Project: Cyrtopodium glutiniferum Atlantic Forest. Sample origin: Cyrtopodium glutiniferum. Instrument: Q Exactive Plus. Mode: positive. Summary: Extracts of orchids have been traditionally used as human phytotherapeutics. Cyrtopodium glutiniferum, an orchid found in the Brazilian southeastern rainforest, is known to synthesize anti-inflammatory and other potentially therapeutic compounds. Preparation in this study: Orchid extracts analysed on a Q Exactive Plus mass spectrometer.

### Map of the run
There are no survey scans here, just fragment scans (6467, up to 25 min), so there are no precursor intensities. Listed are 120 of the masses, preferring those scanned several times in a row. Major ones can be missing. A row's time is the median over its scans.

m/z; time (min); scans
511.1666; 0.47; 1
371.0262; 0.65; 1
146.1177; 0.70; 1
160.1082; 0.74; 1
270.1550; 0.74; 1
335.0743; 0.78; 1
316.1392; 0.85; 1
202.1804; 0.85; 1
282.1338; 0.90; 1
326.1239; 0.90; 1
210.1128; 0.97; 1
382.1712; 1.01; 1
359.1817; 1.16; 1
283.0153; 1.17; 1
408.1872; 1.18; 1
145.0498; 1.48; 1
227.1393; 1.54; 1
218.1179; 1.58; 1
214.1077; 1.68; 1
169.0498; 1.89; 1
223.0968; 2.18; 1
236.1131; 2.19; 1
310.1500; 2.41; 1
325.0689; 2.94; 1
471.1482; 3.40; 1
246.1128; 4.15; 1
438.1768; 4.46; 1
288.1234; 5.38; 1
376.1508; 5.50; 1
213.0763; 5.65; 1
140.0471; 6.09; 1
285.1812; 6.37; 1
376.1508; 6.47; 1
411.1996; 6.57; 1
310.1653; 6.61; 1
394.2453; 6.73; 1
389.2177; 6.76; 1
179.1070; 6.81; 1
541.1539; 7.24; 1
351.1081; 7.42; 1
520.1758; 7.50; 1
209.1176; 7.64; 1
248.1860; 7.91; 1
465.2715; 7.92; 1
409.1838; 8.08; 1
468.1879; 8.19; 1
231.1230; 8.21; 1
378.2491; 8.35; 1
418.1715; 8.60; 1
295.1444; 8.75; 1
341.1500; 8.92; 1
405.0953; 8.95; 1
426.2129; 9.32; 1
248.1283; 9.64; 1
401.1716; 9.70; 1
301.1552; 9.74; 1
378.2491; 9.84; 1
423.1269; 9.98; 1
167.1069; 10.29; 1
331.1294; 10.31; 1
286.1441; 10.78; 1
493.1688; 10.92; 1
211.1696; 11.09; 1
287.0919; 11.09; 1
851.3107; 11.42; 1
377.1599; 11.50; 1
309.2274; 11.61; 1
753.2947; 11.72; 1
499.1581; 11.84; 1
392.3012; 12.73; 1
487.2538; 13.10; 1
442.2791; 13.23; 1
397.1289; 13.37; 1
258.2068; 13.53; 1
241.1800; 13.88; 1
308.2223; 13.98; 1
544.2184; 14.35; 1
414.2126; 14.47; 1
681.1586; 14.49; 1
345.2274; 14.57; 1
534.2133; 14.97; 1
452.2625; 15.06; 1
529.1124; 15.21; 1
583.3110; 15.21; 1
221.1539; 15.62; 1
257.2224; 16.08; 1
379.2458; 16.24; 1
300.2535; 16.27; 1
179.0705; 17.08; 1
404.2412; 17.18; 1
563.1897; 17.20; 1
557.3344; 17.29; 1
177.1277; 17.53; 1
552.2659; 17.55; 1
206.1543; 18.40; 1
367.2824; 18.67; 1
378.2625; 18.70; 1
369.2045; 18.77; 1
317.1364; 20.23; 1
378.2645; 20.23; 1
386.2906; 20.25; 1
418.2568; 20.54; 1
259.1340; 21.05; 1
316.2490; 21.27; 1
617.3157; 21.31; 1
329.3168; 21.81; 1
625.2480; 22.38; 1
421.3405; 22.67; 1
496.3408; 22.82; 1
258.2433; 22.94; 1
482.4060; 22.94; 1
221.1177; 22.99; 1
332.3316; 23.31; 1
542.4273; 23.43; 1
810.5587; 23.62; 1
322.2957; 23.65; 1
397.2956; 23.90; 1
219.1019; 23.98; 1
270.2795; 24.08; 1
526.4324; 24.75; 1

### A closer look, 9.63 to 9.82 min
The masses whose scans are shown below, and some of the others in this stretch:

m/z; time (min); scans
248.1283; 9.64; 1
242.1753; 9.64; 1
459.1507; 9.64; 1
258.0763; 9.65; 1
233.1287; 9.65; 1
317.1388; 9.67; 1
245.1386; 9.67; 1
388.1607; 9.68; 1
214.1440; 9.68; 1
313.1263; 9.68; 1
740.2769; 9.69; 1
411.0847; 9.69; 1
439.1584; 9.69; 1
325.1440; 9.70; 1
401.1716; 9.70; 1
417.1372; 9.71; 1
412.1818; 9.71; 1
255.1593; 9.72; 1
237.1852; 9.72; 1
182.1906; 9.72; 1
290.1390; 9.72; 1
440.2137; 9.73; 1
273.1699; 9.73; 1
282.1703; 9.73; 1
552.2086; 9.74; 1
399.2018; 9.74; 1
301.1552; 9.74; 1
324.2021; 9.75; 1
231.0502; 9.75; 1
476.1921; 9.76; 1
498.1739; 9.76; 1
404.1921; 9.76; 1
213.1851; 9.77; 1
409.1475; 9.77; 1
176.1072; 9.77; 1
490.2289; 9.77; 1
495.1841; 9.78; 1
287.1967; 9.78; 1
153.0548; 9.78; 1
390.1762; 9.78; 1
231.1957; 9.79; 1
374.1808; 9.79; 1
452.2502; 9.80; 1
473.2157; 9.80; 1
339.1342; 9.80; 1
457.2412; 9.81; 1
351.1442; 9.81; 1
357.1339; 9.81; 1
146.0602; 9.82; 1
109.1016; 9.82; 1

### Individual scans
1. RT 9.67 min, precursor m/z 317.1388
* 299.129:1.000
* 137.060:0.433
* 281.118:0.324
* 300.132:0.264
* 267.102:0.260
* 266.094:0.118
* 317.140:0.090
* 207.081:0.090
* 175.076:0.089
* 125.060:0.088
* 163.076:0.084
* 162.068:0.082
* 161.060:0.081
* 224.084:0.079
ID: C18H21O5+; most likely C18H20O5 as [M+H]+. No structure assigned. Confidence 0.98.
Peaks:
  125.060 C7H9O2+
  137.060 C8H9O2+
  161.060 C10H9O2+
  163.076 C10H11O2+
  175.076 C11H11O2+
  207.081 C15H11O+
  266.094 C17H14O3+•
  281.118 C18H17O3+ loss of 2 H2O
  299.129 C18H19O4+ loss of H2O
  317.140 C18H21O5+ precursor

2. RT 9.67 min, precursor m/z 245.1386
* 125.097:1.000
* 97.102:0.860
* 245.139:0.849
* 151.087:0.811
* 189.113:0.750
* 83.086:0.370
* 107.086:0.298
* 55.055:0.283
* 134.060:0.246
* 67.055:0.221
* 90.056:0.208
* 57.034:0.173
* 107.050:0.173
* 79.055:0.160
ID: Composition C12H21O5+; not identified further. Confidence 1.00.
Peaks:
  55.055 C4H7+
  57.034 C3H5O+
  67.055 C5H7+
  79.055 C6H7+
  83.086 C6H11+
  97.102 C7H13+
  107.050 C7H7O+
  107.086 C8H11+
  125.097 C8H13O+
  189.113 C9H17O4+ loss of C3H4O
  245.139 C12H21O5+ precursor

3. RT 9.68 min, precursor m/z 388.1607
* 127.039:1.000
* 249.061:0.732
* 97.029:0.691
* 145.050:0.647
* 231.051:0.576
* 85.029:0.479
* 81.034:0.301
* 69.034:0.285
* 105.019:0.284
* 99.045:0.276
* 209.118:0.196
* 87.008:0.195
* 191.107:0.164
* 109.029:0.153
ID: C17H26NO9+; most likely C17H22O9 as [M+NH4]+. No structure assigned. Confidence 0.97.
Peaks:
  69.034 C4H5O+
  81.034 C5H5O+
  85.029 C4H5O2+
  87.008 C3H3O3+
  97.029 C5H5O2+
  99.045 C5H7O2+
  105.019 C3H5O4+
  109.029 C6H5O2+
  127.039 C6H7O3+
  145.050 C6H9O4+
  191.107 C12H15O2+
  209.118 C12H17O3+
  231.051 C9H11O7+
  249.061 C9H13O8+
Chance of each structure for C17H22O9 [M+NH4]+:
  O=C(O)CC(=O)OCC1OC(OCCc2ccccc2)C(O)C(O)C1O (in silico): 0.19
  other: 0.81

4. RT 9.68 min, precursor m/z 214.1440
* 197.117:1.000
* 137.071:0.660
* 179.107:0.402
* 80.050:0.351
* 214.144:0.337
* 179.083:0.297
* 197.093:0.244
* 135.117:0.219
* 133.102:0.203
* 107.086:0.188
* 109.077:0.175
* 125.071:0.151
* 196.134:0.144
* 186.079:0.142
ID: Composition C11H20NO3+; not identified further. Confidence 0.99.
Peaks:
  107.086 C8H11+
  133.102 C10H13+
  135.117 C10H15+ loss of CH5NO3
  179.107 C11H15O2+ loss of H2O + NH3
  196.134 C11H18NO2+ loss of H2O
  197.117 C11H17O3+ loss of NH3
  214.144 C11H20NO3+ precursor

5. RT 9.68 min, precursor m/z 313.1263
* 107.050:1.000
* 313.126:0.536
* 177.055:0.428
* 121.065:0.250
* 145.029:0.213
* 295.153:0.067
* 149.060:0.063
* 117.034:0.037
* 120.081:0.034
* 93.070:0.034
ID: Composition C13H22NaO7+; not identified further. This ion alone may not settle the call. Confidence 0.96.
Peaks:
  107.050 C7H7O+
  121.065 C8H9O+
  145.029 C9H5O2+
  149.060 C9H9O2+
  177.055 C10H9O3+
  313.126 C13H22NaO7+ precursor

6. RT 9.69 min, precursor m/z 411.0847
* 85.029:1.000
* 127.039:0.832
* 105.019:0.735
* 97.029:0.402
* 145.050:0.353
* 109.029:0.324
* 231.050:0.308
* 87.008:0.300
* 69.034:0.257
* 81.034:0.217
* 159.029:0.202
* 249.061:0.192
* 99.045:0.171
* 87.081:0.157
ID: Candidate ion formulas, none certain: C19H20ClO8+, score 0.31; C18H20O9P+, score 0.25. Low-mass fragments fit 145.050 C6H9O4+, 127.039 C6H7O3+, 109.029 C6H5O2+, 105.019 C3H5O4+, 99.045 C5H7O2+, 97.029 C5H5O2+, 87.081 C5H11O+, 87.008 C3H3O3+, 85.029 C4H5O2+, 81.034 C5H5O+.

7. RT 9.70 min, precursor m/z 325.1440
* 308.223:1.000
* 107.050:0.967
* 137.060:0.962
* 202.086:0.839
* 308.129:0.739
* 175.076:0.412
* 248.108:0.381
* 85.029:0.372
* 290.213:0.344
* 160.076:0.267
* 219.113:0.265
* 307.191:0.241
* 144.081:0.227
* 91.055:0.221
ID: Ion formula probably C20H21O4+.

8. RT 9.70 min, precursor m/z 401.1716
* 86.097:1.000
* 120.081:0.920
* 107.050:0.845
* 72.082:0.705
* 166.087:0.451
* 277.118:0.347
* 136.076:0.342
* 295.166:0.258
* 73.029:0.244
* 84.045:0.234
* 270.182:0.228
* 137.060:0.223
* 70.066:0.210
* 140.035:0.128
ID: Low-mass fragments fit 140.035 C6H6NO3+, 136.076 C8H10NO+, 120.081 C8H10N+, 107.050 C7H7O+, 86.097 C5H12N+, 84.045 C4H6NO+, 73.029 C3H5O2+, 72.082 C4H10N+, 70.066 C4H8N+. Often a marker: 136.076 (tyrosine immonium), 120.081 (phenylalanine immonium), 86.097 (leucine or isoleucine immonium); isomers are possible.

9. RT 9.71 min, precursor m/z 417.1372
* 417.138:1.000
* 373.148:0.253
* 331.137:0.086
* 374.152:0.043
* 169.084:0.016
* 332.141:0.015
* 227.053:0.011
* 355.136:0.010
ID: C16H26NaO11+; most likely C16H26O11 as [M+Na]+. No structure assigned. Confidence 0.98.
Peaks:
  169.084 C7H14NaO3+
  373.148 C15H26NaO9+ loss of CO2
  417.138 C16H26NaO11+ precursor

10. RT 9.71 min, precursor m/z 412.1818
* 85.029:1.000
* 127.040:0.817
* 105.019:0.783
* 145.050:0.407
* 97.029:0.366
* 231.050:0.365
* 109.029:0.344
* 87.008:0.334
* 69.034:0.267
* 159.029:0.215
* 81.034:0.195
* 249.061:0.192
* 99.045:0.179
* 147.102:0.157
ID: Comes out with scan 9, and together they fit one molecule, C16H26O11, as [M+Na]+ there and [M+NH4]+ here. So this ion is probably C16H30NO11+.
Peaks:
  69.034 C4H5O+
  81.034 C5H5O+
  85.029 C4H5O2+
  87.008 C3H3O3+
  97.029 C5H5O2+
  99.045 C5H7O2+
  105.019 C3H5O4+
  109.029 C6H5O2+
  127.040 C6H7O3+
  145.050 C6H9O4+
  147.102 C7H15O3+
  159.029 C6H7O5+
  249.061 C9H13O8+

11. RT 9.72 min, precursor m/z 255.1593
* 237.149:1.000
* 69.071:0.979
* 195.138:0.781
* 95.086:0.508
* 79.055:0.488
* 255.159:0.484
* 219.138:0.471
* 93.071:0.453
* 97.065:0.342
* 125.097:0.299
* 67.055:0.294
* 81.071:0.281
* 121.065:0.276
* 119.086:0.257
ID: Composition C14H23O4+; not identified further. Confidence 0.99.
Peaks:
  67.055 C5H7+
  69.071 C5H9+
  79.055 C6H7+
  81.071 C6H9+
  93.071 C7H9+
  95.086 C7H11+
  97.065 C6H9O+
  119.086 C9H11+
  121.065 C8H9O+
  125.097 C8H13O+
  195.138 C12H19O2+ loss of C2H4O2
  219.138 C14H19O2+ loss of 2 H2O
  237.149 C14H21O3+ loss of H2O
  255.159 C14H23O4+ precursor

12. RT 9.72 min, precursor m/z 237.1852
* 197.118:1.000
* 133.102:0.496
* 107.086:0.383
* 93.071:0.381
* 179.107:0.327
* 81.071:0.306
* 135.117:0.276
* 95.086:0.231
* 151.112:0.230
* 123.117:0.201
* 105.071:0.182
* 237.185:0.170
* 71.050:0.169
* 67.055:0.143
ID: C15H25O2+; most likely C15H24O2 as [M+H]+. No structure assigned. Confidence 0.94.
Peaks:
  67.055 C5H7+
  71.050 C4H7O+
  81.071 C6H9+
  93.071 C7H9+
  95.086 C7H11+
  105.071 C8H9+
  107.086 C8H11+
  123.117 C9H15+
  133.102 C10H13+
  135.117 C10H15+
  151.112 C10H15O+ loss of C5H10O
  179.107 C11H15O2+ loss of C4H10
  237.185 C15H25O2+ precursor

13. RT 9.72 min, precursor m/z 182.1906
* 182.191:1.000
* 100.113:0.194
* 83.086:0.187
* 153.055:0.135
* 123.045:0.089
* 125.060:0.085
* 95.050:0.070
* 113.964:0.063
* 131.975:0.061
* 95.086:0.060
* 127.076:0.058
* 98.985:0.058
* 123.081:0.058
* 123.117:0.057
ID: Composition C12H24N+; not identified further.

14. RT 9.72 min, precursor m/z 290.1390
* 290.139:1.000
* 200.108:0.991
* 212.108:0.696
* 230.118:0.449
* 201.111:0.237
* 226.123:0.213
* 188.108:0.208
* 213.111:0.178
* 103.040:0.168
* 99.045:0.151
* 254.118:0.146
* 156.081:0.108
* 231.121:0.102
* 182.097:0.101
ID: Composition C16H20NO4+; not identified further. Confidence 0.98.
Peaks:
  99.045 C5H7O2+
  103.040 C4H7O3+
  156.081 C11H10N+
  182.097 C13H12N+
  188.108 C12H14NO+
  200.108 C13H14NO+ loss of C3H6O3
  212.108 C14H14NO+ loss of C2H6O3
  226.123 C15H16NO+ loss of CH2O2 + H2O
  230.118 C14H16NO2+ loss of C2H4O2
  254.118 C16H16NO2+ loss of 2 H2O
  290.139 C16H20NO4+ precursor

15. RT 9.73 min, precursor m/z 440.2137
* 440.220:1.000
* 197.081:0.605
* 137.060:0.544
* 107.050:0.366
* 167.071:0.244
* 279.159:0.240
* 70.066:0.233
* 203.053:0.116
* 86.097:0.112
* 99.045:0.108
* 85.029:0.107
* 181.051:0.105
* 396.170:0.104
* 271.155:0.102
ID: Candidate ion formulas, none certain: C18H34NO11+, score 0.71. Assuming C18H34NO11+: fragment formulas: 271.155 C14H23O5+, 197.081 C10H13O4+, 181.051 C9H9O4+, 167.071 C9H11O3+, 137.060 C8H9O2+, 107.050 C7H7O+, 99.045 C5H7O2+, 85.029 C4H5O2+.

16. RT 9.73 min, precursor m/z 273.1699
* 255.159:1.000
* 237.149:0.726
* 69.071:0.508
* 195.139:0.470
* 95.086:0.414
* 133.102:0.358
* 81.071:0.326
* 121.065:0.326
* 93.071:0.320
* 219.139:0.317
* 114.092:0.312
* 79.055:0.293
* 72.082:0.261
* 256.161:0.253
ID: Mass differences fit H2O to 255.159, 2 H2O to 237.149, 3 H2O to 219.139. Low-mass fragments fit 114.092 C6H12NO+, 95.086 C7H11+, 93.071 C7H9+, 81.071 C6H9+, 79.055 C6H7+, 72.082 C4H10N+, 69.071 C5H9+.

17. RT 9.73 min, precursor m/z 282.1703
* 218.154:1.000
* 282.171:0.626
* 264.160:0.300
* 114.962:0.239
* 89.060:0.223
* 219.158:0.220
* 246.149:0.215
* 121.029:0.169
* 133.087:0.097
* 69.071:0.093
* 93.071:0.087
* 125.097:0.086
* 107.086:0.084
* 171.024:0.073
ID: C15H24NO4+; most likely C15H23NO4 as [M+H]+. No structure assigned. Confidence 0.73.
Peaks:
  69.071 C5H9+
  93.071 C7H9+
  107.086 C8H11+
  121.029 C7H5O2+
  125.097 C8H13O+
  218.154 C14H20NO+ loss of CH2O2 + H2O
  246.149 C15H20NO2+ loss of 2 H2O
  264.160 C15H22NO3+ loss of H2O
  282.171 C15H24NO4+ precursor

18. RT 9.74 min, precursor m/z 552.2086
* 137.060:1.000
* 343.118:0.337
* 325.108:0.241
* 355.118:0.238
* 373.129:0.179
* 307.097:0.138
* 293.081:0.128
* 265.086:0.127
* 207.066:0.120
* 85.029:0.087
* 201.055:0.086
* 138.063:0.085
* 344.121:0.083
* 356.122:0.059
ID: [M+NH4]+ of C26H30O12; a weak lead is Aegineoside, COc1cc(C2Oc3c(OC)cc(C=CC(=O)O)cc3C2CO)ccc1OC1OC(CO)C(O)C(O)C1O or something close to it. Confidence 0.51.
Peaks:
  85.029 C4H5O2+
  137.060 C8H9O2+
  201.055 C12H9O3+
  207.066 C11H11O4+
  265.086 C17H13O3+
  325.108 C19H17O5+
  343.118 C19H19O6+
  355.118 C20H19O6+
  373.129 C20H21O7+

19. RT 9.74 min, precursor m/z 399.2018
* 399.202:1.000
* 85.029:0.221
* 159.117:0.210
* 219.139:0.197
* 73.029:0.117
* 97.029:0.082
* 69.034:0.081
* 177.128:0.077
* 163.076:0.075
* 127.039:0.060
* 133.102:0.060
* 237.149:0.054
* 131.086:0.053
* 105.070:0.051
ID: Mass differences fit C6H10O5 to 237.149, C6H12O6 to 219.139. Low-mass fragments fit 159.117 C12H15+, 133.102 C10H13+, 131.086 C10H11+, 127.039 C6H7O3+, 105.070 C8H9+, 97.029 C5H5O2+, 85.029 C4H5O2+, 73.029 C3H5O2+.

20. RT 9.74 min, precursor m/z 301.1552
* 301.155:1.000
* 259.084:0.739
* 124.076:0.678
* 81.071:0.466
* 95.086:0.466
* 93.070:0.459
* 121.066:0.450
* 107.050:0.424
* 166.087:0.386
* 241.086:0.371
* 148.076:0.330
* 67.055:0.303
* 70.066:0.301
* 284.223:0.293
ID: C17H21N2O3+; most likely C17H20N2O3 as [M+H]+. No structure assigned. This scan alone may not settle the call. Confidence 0.77.
Peaks:
  67.055 C5H7+
  70.066 C4H8N+
  81.071 C6H9+
  93.070 C7H9+
  95.086 C7H11+
  107.050 C7H7O+
  121.066 C8H9O+
  124.076 C7H10NO+
  148.076 C9H10NO+
  166.087 C9H12NO2+
  301.155 C17H21N2O3+ precursor

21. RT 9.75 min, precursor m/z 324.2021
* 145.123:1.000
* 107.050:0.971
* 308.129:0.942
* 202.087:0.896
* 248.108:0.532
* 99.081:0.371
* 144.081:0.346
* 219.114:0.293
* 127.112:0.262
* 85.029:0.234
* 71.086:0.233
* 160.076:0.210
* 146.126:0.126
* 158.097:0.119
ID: Ion formula probably C14H30NO7+. This ion alone may not settle the call. Confidence 0.70.
Peaks:
  71.086 C5H11+
  85.029 C4H5O2+
  99.081 C6H11O+
  107.050 C7H7O+
  127.112 C8H15O+
  144.081 C10H10N+
  145.123 C8H17O2+
  158.097 C11H12N+
  160.076 C10H10NO+

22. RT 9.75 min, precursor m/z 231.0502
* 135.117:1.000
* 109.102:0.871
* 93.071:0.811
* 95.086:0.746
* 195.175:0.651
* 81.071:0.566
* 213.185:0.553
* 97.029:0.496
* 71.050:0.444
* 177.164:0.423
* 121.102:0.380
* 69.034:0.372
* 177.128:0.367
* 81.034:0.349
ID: Ion formula probably C9H11O7+. This spectrum alone may not be enough to confirm it. Confidence 0.84.
Peaks:
  69.034 C4H5O+
  71.050 C4H7O+
  81.034 C5H5O+
  81.071 C6H9+
  97.029 C5H5O2+
Chance of each structure:
  O=C(O)CC(=O)OCC1OC(O)C(O)C(O)C1O as [M+H-2H2O]+: 0.30
  O=C1CC(=O)OC2C(O)C(O)OC(CO1)C2O as [M+H-H2O]+: 0.07
  O=C(O)CC(=O)OC1C(O)C(O)OC(CO)C1O as [M+H-2H2O]+: 0.05
  other: 0.58

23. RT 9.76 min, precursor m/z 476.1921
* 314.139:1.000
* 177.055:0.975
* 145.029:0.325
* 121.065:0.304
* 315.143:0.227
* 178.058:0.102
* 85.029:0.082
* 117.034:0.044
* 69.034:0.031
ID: C24H30NO9+; most likely C24H29NO9 as [M+H]+. No structure assigned. Confidence 0.98. Likely class: Organooxygen compounds.
Peaks:
  85.029 C4H5O2+
  117.034 C8H5O+
  121.065 C8H9O+
  145.029 C9H5O2+
  177.055 C10H9O3+
  314.139 C18H20NO4+
Chance of each structure for C24H29NO9 [M+H]+:
  COc1cc(C=CC(=O)NCCc2ccc(O)cc2)ccc1OC1OC(CO)C(O)C(O)C1O: 0.47
  N-feruloyl tyramine-4-O-glucoside, COc1cc(C=CC(=O)NCCc2ccc(OC3OC(CO)C(O)C(O)C3O)cc2)ccc1O: 0.30
  other: 0.23

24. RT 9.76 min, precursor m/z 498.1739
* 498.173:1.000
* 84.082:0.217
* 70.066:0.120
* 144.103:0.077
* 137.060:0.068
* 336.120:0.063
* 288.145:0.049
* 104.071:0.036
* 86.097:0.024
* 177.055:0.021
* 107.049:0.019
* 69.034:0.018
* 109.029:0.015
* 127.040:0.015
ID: Elutes with scan 23, and together they fit one molecule, C24H29NO9, as [M+H]+ there and [M+Na]+ here. That would make the ion C24H29NNaO9+.
Peaks:
  69.034 C4H5O+
  70.066 C4H8N+
  84.082 C5H10N+
  86.097 C5H12N+
  104.071 C4H10NO2+
  107.049 C7H7O+
  109.029 C6H5O2+
  127.040 C6H7O3+
  137.060 C8H9O2+
  144.103 C7H14NO2+
  177.055 C10H9O3+
  288.145 C13H22NO6+
  336.120 C15H21NaO7+•
  498.173 C24H29NNaO9+ precursor

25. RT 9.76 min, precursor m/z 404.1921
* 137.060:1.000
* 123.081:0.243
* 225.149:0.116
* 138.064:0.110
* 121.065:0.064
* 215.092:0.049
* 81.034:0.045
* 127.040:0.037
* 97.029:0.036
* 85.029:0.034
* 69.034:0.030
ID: C18H30NO9+; most likely C18H26O9 as [M+NH4]+. No structure assigned. Confidence 0.94.
Peaks:
  81.034 C5H5O+
  121.065 C8H9O+
  123.081 C8H11O+
  137.060 C8H9O2+
  215.092 C10H15O5+
  225.149 C13H21O3+

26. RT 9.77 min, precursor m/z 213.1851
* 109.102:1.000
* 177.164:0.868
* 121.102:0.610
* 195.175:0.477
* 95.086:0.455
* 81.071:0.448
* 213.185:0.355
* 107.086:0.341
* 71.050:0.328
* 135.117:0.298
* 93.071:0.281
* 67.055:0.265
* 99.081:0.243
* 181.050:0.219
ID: Composition C13H25O2+; not identified further. Confidence 1.00.
Peaks:
  67.055 C5H7+
  71.050 C4H7O+
  81.071 C6H9+
  93.071 C7H9+
  95.086 C7H11+
  99.081 C6H11O+
  107.086 C8H11+
  109.102 C8H13+
  135.117 C10H15+
  177.164 C13H21+ loss of 2 H2O
  195.175 C13H23O+ loss of H2O
  213.185 C13H25O2+ precursor

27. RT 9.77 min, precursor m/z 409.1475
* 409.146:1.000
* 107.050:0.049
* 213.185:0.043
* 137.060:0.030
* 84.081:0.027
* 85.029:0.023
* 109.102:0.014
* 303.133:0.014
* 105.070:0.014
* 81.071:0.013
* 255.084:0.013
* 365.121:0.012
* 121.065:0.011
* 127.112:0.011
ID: Appears at about the same time as scan 25, and the two masses fit one molecule, C18H26O9, as [M+NH4]+ there and [M+Na]+ here. From this scan alone: Low-mass fragments fit 127.112 C8H15O+, 121.065 C8H9O+, 109.102 C8H13+, 107.050 C7H7O+, 105.070 C8H9+, 85.029 C4H5O2+, 84.081 C5H10N+, 81.071 C6H9+. Often a marker: 84.081 (lysine or pipecolate immonium); isomers are possible.

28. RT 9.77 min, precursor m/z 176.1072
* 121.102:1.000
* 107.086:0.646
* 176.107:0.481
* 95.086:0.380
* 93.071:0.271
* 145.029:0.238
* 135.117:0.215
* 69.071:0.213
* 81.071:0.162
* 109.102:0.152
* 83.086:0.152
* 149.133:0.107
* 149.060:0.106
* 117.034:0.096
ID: Composition C11H14NO+; not identified further. Confidence 0.98.
Peaks:
  69.071 C5H9+
  81.071 C6H9+ loss of C5H5NO
  83.086 C6H11+ loss of C5H3NO
  93.071 C7H9+ loss of C4H5NO
  95.086 C7H11+ loss of C4H3NO
  107.086 C8H11+ loss of C3H3NO
  109.102 C8H13+ loss of C3HNO
  117.034 C8H5O+ loss of C3H9N
  121.102 C9H13+ loss of C2HNO
  176.107 C11H14NO+ precursor

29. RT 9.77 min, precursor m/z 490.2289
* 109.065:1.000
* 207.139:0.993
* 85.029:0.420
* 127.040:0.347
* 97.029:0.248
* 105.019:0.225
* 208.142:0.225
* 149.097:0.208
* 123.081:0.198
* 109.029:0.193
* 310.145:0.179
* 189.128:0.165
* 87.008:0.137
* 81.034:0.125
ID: C22H36NO11+; most likely C22H32O11 as [M+NH4]+. No structure assigned. Confidence 0.96.
Peaks:
  81.034 C5H5O+
  85.029 C4H5O2+
  87.008 C3H3O3+
  97.029 C5H5O2+
  105.019 C3H5O4+
  109.029 C6H5O2+
  109.065 C7H9O+
  123.081 C8H11O+
  127.040 C6H7O3+
  149.097 C10H13O+
  189.128 C13H17O+
  207.139 C13H19O2+
  310.145 C19H20NO3+

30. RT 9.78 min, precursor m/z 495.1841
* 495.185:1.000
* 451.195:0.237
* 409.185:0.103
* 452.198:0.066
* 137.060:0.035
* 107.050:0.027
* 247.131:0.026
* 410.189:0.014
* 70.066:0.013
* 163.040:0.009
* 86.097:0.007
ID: Elutes with scan 29, and together they fit one molecule, C22H32O11, as [M+NH4]+ there and [M+Na]+ here. The ion is then C22H32NaO11+.

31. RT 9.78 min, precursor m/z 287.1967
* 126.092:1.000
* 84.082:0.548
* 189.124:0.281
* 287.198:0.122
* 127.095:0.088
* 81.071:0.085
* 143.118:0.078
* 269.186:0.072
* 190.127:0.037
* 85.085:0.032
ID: Composition C14H27N2O4+; not identified further. Confidence 1.00.
Peaks:
  81.071 C6H9+
  84.082 C5H10N+
  126.092 C7H12NO+
  143.118 C7H15N2O+
  189.124 C8H17N2O3+ loss of C6H10O
  269.186 C14H25N2O3+ loss of H2O
  287.198 C14H27N2O4+ precursor

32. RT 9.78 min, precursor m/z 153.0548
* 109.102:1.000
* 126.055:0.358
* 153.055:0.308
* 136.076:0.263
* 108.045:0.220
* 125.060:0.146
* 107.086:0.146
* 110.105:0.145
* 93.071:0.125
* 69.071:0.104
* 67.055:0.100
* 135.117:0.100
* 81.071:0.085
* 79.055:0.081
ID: Ion formula probably C8H9O3+. Much of the strong signal is not assigned to this ion.

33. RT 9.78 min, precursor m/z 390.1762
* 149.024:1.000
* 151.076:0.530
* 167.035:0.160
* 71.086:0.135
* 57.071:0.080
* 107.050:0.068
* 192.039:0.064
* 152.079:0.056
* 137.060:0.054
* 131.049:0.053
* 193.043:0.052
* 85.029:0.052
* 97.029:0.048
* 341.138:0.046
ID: C17H28NO9+; most likely C17H24O9 as [M+NH4]+. No structure assigned. Confidence 0.75.
Peaks:
  57.071 C4H9+
  71.086 C5H11+
  85.029 C4H5O2+
  97.029 C5H5O2+
  107.050 C7H7O+
  131.049 C9H7O+
  137.060 C8H9O2+
  149.024 C8H5O3+
  151.076 C9H11O2+
  167.035 C8H7O4+

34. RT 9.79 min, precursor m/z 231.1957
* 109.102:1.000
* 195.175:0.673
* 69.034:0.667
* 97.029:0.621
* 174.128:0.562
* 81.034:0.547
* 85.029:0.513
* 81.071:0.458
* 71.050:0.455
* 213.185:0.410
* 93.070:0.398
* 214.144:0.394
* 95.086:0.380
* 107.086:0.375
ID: Mass differences fit H2O to 213.185, 2 H2O to 195.175. Low-mass fragments fit 71.050 C4H7O+.

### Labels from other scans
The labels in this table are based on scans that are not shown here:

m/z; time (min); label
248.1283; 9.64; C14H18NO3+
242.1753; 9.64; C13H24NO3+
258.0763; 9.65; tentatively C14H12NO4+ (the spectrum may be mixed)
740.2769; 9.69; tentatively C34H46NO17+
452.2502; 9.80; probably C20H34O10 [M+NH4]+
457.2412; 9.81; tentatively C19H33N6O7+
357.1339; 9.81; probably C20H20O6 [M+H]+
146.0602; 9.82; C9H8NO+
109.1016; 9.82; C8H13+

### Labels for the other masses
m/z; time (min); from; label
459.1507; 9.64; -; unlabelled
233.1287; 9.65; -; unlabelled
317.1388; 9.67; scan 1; probably C18H20O5 [M+H]+
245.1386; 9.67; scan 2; C12H21O5+
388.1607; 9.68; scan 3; probably C17H22O9 [M+NH4]+
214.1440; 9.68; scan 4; C11H20NO3+
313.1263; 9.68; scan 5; probably C13H22NaO7+
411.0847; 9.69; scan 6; unlabelled
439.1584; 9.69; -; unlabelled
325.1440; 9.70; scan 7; tentatively C20H21O4+
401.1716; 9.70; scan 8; unlabelled
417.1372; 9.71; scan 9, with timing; probably [M+Na]+ of the molecule that gives 412.1818 (C16H26O11)
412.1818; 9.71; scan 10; probably C16H26O11 [M+NH4]+
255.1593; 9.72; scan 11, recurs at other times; C14H23O4+ (perhaps background, or a peak's tail)
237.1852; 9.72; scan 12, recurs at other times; probably C15H24O2 [M+H]+ (perhaps background, or a peak's tail)
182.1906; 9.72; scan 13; probably C12H24N+
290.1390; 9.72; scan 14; C16H20NO4+
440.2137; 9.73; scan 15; unlabelled
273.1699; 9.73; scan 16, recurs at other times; unlabelled (perhaps background, or a peak's tail)
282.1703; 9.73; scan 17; probably C15H23NO4 [M+H]+
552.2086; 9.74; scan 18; tentatively Aegineoside or an isomer, C26H30O12 [M+NH4]+
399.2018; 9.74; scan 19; unlabelled
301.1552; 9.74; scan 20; probably C17H20N2O3 [M+H]+
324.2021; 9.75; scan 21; tentatively C14H30NO7+
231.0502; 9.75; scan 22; tentatively C9H11O7+
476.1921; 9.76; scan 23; probably C24H29NO9 [M+H]+
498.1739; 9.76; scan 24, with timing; probably [M+Na]+ of the molecule that gives 476.1921 (C24H29NO9)
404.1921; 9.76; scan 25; probably C18H26O9 [M+NH4]+
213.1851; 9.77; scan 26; C13H25O2+
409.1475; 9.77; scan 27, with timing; probably [M+Na]+ of the molecule that gives 404.1921 (C18H26O9)
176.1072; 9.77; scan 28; C11H14NO+
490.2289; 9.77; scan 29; probably C22H32O11 [M+NH4]+
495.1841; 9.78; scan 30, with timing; probably [M+Na]+ of the molecule that gives 490.2289 (C22H32O11)
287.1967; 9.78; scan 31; C14H27N2O4+
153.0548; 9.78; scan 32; tentatively C8H9O3+ (the spectrum may be mixed)
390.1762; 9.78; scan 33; probably C17H24O9 [M+NH4]+
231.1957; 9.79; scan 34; unlabelled
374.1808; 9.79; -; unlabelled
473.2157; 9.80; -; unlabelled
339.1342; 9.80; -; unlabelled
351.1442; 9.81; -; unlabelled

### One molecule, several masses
- At 9.71 min, 2 masses probably come from one molecule, C16H26O11: 412.1818 [M+NH4]+ and 417.1372 [M+Na]+.
- At 9.76 min, 2 masses probably come from one molecule, C24H29NO9: 476.1921 [M+H]+ and 498.1739 [M+Na]+.
- At 9.76 min, 2 masses probably come from one molecule, C18H26O9: 404.1921 [M+NH4]+ and 409.1475 [M+Na]+.
- At 9.77 min, 2 masses probably come from one molecule, C22H32O11: 490.2289 [M+NH4]+ and 495.1841 [M+Na]+.